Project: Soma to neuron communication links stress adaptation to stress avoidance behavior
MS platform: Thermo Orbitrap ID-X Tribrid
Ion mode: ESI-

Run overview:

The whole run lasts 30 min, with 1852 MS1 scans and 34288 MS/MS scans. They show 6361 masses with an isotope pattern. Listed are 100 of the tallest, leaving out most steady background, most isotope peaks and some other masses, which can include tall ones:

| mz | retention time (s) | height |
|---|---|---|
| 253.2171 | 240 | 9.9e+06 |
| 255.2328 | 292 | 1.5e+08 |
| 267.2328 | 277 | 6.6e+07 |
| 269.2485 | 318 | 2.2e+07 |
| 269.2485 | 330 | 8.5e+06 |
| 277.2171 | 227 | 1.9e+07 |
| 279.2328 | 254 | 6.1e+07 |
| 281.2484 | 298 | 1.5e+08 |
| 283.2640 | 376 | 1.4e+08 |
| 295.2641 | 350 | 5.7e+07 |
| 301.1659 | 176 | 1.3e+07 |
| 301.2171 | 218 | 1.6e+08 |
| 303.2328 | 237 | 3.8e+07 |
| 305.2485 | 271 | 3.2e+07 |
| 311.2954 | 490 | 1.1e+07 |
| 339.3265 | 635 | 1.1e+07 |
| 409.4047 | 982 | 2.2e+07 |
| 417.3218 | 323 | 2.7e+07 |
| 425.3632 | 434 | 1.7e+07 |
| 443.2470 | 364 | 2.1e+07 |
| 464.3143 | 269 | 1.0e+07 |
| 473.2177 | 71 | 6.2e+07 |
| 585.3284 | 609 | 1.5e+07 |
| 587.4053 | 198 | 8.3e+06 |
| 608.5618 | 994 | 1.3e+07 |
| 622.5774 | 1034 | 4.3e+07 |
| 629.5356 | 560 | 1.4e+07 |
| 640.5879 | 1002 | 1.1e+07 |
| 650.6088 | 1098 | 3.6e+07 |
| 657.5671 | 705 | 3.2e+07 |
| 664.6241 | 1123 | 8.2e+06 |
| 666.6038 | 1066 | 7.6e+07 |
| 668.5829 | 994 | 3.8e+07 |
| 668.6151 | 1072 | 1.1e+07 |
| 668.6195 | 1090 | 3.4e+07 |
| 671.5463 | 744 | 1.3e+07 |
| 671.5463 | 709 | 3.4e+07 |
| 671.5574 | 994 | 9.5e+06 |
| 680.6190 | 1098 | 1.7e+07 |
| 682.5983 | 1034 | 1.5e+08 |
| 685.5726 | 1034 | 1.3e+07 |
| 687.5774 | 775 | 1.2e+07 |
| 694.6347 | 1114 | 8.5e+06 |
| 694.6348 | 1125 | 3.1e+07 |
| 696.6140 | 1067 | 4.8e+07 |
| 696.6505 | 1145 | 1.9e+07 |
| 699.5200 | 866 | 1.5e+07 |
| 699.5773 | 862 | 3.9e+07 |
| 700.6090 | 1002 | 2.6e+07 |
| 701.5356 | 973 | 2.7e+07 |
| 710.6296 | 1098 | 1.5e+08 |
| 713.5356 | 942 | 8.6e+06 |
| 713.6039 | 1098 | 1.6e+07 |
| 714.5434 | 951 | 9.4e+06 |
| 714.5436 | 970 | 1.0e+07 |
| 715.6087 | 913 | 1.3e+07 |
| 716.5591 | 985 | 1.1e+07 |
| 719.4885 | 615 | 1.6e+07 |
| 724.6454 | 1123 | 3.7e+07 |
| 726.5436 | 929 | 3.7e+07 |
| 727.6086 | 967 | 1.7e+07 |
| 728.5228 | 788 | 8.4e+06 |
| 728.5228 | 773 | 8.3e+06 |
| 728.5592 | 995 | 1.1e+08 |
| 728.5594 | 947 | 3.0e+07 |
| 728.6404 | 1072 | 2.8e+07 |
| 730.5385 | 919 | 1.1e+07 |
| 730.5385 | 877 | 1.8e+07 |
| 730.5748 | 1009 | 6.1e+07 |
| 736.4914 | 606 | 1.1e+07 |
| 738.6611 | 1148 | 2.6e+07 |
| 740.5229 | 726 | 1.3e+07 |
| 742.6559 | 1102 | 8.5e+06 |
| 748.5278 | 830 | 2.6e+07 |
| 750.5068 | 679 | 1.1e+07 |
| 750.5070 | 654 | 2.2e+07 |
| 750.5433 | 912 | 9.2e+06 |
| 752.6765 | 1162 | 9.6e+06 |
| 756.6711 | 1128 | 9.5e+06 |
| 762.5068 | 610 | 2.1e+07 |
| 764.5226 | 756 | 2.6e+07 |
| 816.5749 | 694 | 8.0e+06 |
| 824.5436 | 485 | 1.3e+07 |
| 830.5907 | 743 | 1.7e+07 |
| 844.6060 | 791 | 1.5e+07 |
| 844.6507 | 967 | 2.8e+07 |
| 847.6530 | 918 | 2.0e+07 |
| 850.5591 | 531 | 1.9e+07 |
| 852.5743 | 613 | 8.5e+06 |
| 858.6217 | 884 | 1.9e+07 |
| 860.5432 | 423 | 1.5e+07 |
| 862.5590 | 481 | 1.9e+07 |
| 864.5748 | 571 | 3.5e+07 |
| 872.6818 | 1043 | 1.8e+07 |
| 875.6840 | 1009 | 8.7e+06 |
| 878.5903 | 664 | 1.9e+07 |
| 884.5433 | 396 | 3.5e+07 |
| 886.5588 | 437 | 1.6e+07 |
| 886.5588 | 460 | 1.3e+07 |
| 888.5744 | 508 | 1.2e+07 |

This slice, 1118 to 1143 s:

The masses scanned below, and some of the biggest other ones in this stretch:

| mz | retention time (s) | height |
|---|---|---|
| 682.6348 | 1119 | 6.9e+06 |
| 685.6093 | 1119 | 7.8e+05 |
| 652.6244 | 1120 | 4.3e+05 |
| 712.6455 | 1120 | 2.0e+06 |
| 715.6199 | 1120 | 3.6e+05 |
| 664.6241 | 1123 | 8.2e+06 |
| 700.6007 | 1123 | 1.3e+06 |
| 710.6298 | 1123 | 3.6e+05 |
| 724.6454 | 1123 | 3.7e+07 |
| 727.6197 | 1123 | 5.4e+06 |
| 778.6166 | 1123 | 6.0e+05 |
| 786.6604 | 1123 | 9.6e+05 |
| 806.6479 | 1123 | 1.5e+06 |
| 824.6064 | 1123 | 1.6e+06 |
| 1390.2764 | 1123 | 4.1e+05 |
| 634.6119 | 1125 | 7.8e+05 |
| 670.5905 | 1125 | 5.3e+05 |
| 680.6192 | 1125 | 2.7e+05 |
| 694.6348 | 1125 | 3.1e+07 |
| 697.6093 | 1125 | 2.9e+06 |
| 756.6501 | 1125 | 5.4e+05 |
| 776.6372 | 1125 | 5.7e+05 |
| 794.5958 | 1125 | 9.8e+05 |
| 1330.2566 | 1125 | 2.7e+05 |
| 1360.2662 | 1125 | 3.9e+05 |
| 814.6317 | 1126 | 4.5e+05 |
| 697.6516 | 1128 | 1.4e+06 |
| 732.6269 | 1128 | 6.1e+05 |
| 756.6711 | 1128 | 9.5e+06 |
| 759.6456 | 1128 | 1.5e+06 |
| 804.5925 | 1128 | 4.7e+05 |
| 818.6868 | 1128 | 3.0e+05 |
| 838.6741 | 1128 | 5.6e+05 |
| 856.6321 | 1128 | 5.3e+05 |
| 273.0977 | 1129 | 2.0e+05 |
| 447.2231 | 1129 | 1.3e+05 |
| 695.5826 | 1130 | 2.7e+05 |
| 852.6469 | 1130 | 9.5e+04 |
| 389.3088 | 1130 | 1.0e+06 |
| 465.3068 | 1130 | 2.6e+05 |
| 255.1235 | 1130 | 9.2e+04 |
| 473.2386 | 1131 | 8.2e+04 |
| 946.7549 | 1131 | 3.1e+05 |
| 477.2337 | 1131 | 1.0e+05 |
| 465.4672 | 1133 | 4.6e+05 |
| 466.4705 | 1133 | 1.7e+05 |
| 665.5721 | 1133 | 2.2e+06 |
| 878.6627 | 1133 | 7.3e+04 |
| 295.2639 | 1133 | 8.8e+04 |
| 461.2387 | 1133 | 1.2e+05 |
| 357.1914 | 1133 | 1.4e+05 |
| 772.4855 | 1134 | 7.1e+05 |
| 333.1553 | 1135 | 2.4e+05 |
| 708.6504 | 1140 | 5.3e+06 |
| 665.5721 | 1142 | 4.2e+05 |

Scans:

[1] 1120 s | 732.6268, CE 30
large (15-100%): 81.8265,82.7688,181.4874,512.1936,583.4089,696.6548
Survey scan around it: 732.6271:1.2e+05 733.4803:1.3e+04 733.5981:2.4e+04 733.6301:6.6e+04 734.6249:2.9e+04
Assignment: The ion is C43H87ClNO5-. A better scan would help confirm this.

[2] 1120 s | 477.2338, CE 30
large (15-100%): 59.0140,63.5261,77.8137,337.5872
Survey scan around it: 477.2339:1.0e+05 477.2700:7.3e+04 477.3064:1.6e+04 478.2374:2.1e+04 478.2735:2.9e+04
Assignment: Best ion formula, uncertain: C22H37O11-. A better scan would help confirm this. Confidence 0.86.
Assigned peaks: m/z 59.0140 C2H3O2-

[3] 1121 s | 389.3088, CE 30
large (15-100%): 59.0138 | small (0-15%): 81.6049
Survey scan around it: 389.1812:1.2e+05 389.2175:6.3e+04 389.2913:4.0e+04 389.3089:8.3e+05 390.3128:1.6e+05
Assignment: Best ion formula, uncertain: C22H45O3S-. A better scan would help confirm this. Confidence 0.71.
Assigned peaks: m/z 59.0138 C2H3O2-

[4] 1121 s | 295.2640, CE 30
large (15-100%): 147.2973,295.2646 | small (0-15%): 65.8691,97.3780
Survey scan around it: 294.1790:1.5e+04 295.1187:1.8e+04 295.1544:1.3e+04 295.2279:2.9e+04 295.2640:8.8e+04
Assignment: The ion is C19H35O2-. Possibly formed in the source.

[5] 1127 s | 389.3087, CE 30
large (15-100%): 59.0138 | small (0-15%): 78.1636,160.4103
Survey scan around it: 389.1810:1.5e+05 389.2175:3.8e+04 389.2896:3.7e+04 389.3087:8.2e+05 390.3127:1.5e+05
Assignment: Best ion formula, uncertain: C22H45O3S-. A better scan would help confirm this. Confidence 0.71.
Assigned peaks: m/z 59.0138 C2H3O2-

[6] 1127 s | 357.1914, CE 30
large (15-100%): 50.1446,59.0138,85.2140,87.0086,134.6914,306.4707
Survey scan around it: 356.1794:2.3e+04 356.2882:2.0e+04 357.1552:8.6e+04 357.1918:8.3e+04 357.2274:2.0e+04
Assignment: The ion is C18H29O7-. Confidence 0.97. The spectrum may be mixed.
Assigned peaks: m/z 59.0138 C2H3O2-; m/z 87.0086 C3H3O3-

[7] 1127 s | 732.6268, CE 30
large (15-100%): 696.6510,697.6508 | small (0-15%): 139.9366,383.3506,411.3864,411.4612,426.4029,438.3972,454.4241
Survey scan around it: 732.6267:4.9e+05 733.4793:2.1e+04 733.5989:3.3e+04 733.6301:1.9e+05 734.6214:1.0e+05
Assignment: Best ion formula, uncertain: C43H87ClNO5-. This ion alone may not settle the call. Confidence 0.65.
Assigned peaks: m/z 696.6510 C43H86NO5-

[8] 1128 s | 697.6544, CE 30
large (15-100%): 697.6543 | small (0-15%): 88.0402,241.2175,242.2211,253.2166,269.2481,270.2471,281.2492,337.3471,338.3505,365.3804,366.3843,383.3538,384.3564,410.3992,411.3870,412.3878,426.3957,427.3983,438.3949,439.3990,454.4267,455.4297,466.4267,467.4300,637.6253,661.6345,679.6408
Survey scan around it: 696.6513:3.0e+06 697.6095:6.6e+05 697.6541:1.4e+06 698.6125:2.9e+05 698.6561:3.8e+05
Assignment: Losses from the precursor: 2 H2O to 661.6345. Formula: undetermined. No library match.

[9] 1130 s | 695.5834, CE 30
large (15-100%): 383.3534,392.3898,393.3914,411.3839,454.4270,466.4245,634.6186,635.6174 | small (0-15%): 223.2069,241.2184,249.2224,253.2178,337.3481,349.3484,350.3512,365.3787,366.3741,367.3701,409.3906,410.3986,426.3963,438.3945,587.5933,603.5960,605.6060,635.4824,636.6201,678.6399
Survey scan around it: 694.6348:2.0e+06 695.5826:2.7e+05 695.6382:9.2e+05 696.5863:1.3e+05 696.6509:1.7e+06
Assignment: Reads as inorganic or metal-containing ion. A better scan would help confirm this. Confidence 0.78. The spectrum may be mixed.

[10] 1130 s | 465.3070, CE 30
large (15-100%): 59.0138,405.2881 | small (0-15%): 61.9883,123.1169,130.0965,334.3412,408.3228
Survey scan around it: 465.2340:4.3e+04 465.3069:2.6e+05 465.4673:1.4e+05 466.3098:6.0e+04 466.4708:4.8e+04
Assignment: Formula candidates: C24H41N4O5-, score 0.27. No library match.

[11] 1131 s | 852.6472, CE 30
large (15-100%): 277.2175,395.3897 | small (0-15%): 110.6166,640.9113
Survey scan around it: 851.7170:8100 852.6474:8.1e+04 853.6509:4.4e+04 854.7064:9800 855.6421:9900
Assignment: The ion is C49H91NO8P-. Confidence 0.97. Likely class: Glycerophospholipids.
Assigned peaks: m/z 277.2175 C18H29O2-; m/z 395.3897 C26H51O2-

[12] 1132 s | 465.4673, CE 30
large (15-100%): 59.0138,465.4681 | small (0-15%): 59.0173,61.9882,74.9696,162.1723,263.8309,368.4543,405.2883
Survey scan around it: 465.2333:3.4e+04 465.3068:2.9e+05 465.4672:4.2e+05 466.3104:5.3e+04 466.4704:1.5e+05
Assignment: Formula: undetermined. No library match.

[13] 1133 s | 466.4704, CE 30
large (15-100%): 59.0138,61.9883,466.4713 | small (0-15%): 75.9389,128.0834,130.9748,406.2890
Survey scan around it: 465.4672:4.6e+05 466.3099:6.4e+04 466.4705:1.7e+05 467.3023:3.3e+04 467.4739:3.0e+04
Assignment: Formula: undetermined. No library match.

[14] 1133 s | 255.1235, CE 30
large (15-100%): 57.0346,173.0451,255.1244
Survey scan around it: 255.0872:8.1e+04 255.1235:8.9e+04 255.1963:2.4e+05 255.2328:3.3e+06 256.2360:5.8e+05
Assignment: The ion is C13H19O5-. A better scan would help confirm this. Confidence 0.94. The spectrum may be mixed.
Assigned peaks: m/z 57.0346 C3H5O-; m/z 173.0451 C7H9O5-; m/z 255.1244 C13H19O5- (precursor)

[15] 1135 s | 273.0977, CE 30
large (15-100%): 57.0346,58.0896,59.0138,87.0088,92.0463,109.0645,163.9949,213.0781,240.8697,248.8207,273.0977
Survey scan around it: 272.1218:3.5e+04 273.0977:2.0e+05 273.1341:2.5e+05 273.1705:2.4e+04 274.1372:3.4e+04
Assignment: The ion is C12H17O7-. A better scan would help confirm this. The spectrum may be mixed.

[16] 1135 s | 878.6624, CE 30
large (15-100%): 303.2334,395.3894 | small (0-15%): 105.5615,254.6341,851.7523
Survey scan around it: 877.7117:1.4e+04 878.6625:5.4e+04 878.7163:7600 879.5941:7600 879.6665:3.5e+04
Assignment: Best ion formula, uncertain: C51H93NO8P-. Confidence 0.83.
Assigned peaks: m/z 303.2334 C20H31O2-; m/z 395.3894 C26H51O2-

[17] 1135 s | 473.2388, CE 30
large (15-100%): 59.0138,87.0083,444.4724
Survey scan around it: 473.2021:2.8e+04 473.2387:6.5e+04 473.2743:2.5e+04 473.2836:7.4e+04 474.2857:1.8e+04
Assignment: Best ion formula, uncertain: C23H37O10-. This ion alone may not settle the call. Confidence 0.55. The spectrum may be mixed.
Assigned peaks: m/z 59.0138 C2H3O2-; m/z 87.0083 C3H3O3-

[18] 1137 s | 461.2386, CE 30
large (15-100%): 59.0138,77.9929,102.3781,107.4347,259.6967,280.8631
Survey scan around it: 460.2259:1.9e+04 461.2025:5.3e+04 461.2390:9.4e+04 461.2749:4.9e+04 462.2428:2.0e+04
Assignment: Best ion formula, uncertain: C22H37O10-. Confidence 0.89. The spectrum may be mixed.
Assigned peaks: m/z 59.0138 C2H3O2-

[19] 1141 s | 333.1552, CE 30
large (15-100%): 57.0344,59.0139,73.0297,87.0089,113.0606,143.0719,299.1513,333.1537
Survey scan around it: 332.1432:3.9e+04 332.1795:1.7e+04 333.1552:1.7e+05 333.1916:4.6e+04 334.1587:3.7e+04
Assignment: Best ion formula, uncertain: C15H25O8-. Confidence 0.74.
Assigned peaks: m/z 57.0344 C3H5O-; m/z 59.0139 C2H3O2-; m/z 73.0297 C3H5O2-; m/z 87.0089 C3H3O3-; m/z 113.0606 C6H9O2-; m/z 143.0719 C7H11O3-; m/z 333.1537 C15H25O8- (precursor)

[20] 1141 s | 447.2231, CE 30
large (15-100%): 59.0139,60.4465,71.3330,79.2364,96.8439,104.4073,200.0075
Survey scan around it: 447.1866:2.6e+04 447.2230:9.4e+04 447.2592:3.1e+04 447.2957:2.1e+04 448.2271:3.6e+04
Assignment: The ion is C21H35O10-. A better scan would help confirm this. Some main peaks are unassigned, so the spectrum may be mixed. The spectrum may be mixed.

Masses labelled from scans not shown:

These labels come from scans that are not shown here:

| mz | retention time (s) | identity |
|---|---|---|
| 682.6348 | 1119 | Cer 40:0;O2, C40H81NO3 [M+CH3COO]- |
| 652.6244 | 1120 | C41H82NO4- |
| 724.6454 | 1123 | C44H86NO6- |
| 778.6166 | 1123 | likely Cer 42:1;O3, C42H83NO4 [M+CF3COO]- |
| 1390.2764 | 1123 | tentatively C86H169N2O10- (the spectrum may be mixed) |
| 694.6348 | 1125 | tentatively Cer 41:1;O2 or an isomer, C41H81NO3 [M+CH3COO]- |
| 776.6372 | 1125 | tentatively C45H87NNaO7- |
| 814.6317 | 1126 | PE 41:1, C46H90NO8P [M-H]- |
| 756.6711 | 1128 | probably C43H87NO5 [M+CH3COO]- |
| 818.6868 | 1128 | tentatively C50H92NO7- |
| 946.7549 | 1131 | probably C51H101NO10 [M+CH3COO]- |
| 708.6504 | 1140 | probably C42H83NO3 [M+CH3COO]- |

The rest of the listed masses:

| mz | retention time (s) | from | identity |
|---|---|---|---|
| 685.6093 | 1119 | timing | probably [M+NO3]- of the molecule that gives 682.6348 (Cer 40:0;O2) |
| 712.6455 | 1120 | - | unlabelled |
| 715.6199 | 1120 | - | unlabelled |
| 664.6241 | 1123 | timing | probably [M-H]- of the molecule that gives 778.6166 (likely Cer 42:1;O3) |
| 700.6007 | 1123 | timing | probably [M+Cl]- of the molecule that gives 778.6166 (likely Cer 42:1;O3) |
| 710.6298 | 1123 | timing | probably [M+HCOO]- of the molecule that gives 778.6166 (likely Cer 42:1;O3) |
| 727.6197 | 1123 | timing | probably [M+NO3]- of the molecule that gives 778.6166 (likely Cer 42:1;O3) |
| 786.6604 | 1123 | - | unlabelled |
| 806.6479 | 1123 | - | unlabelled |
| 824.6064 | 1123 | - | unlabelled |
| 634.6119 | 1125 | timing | probably [M-H]- of the molecule that gives 694.6348 (tentatively Cer 41:1;O2 or an isomer) |
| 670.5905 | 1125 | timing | probably [M+Cl]- of the molecule that gives 694.6348 (tentatively Cer 41:1;O2 or an isomer) |
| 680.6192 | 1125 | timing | probably [M+HCOO]- of the molecule that gives 694.6348 (tentatively Cer 41:1;O2 or an isomer) |
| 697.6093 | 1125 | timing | probably [M+NO3]- of the molecule that gives 694.6348 (tentatively Cer 41:1;O2 or an isomer) |
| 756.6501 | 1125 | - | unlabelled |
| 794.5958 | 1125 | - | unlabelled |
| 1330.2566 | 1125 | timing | probably [2M-H]- of the molecule that gives 778.6166 (likely Cer 42:1;O3) |
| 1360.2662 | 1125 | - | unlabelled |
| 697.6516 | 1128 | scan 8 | unlabelled |
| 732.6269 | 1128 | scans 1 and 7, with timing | probably [M+Cl]- of the molecule that gives 756.6711 (C43H87NO5) |
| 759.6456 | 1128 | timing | probably [M+NO3]- of the molecule that gives 756.6711 (C43H87NO5) |
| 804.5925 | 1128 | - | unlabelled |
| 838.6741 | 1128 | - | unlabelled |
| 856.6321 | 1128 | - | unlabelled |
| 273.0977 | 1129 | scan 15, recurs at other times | probably C12H17O7- (the spectrum may be mixed) (perhaps background, or a peak's tail) |
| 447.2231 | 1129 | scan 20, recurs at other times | probably C21H35O10- (the spectrum may be mixed) (perhaps background, or a peak's tail) |
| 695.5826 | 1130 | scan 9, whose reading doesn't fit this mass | unlabelled |
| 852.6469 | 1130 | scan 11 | C49H91NO8P- |
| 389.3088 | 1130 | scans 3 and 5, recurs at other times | tentatively C22H45O3S- (perhaps background, or a peak's tail) |
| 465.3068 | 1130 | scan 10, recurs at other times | unlabelled (perhaps background, or a peak's tail) |
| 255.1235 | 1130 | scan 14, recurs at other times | probably C13H19O5- (the spectrum may be mixed) (perhaps background, or a peak's tail) |
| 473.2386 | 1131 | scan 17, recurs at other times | tentatively C23H37O10- (the spectrum may be mixed) (perhaps background, or a peak's tail) |
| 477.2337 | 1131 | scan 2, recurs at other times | tentatively C22H37O11- (perhaps background, or a peak's tail) |
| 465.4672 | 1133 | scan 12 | unlabelled |
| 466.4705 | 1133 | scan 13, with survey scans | probably an isotope peak of 465.4672 |
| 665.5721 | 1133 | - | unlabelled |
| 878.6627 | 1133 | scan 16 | tentatively C51H93NO8P- |
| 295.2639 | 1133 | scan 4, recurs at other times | probably C19H35O2- (perhaps background, or a peak's tail) |
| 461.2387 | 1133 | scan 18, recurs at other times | tentatively C22H37O10- (the spectrum may be mixed) (perhaps background, or a peak's tail) |
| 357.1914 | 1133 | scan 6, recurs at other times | C18H29O7- (the spectrum may be mixed) (perhaps background, or a peak's tail) |
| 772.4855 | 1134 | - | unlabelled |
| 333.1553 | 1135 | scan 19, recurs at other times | tentatively C15H25O8- (perhaps background, or a peak's tail) |
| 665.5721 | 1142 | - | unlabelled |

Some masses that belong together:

- At 1119 s, 2 masses probably come from one molecule, Cer 40:0;O2 (C40H81NO3): 682.6348 [M+CH3COO]- and 685.6093 [M+NO3]-.
- At 1123 s, 6 masses probably come from one molecule, likely Cer 42:1;O3 (C42H83NO4): 778.6166 [M+CF3COO]-, 664.6241 [M-H]-, 710.6298 [M+HCOO]-, 700.6007 [M+Cl]-, 727.6197 [M+NO3]- and 1330.2566 [2M-H]-.
- At 1125 s, 5 masses probably come from one molecule, tentatively Cer 41:1;O2 or an isomer (C41H81NO3): 694.6348 [M+CH3COO]-, 634.6119 [M-H]-, 680.6192 [M+HCOO]-, 670.5905 [M+Cl]- and 697.6093 [M+NO3]-.
- At 1128 s, 3 masses probably come from one molecule, C43H87NO5: 756.6711 [M+CH3COO]-, 732.6269 [M+Cl]- and 759.6456 [M+NO3]-.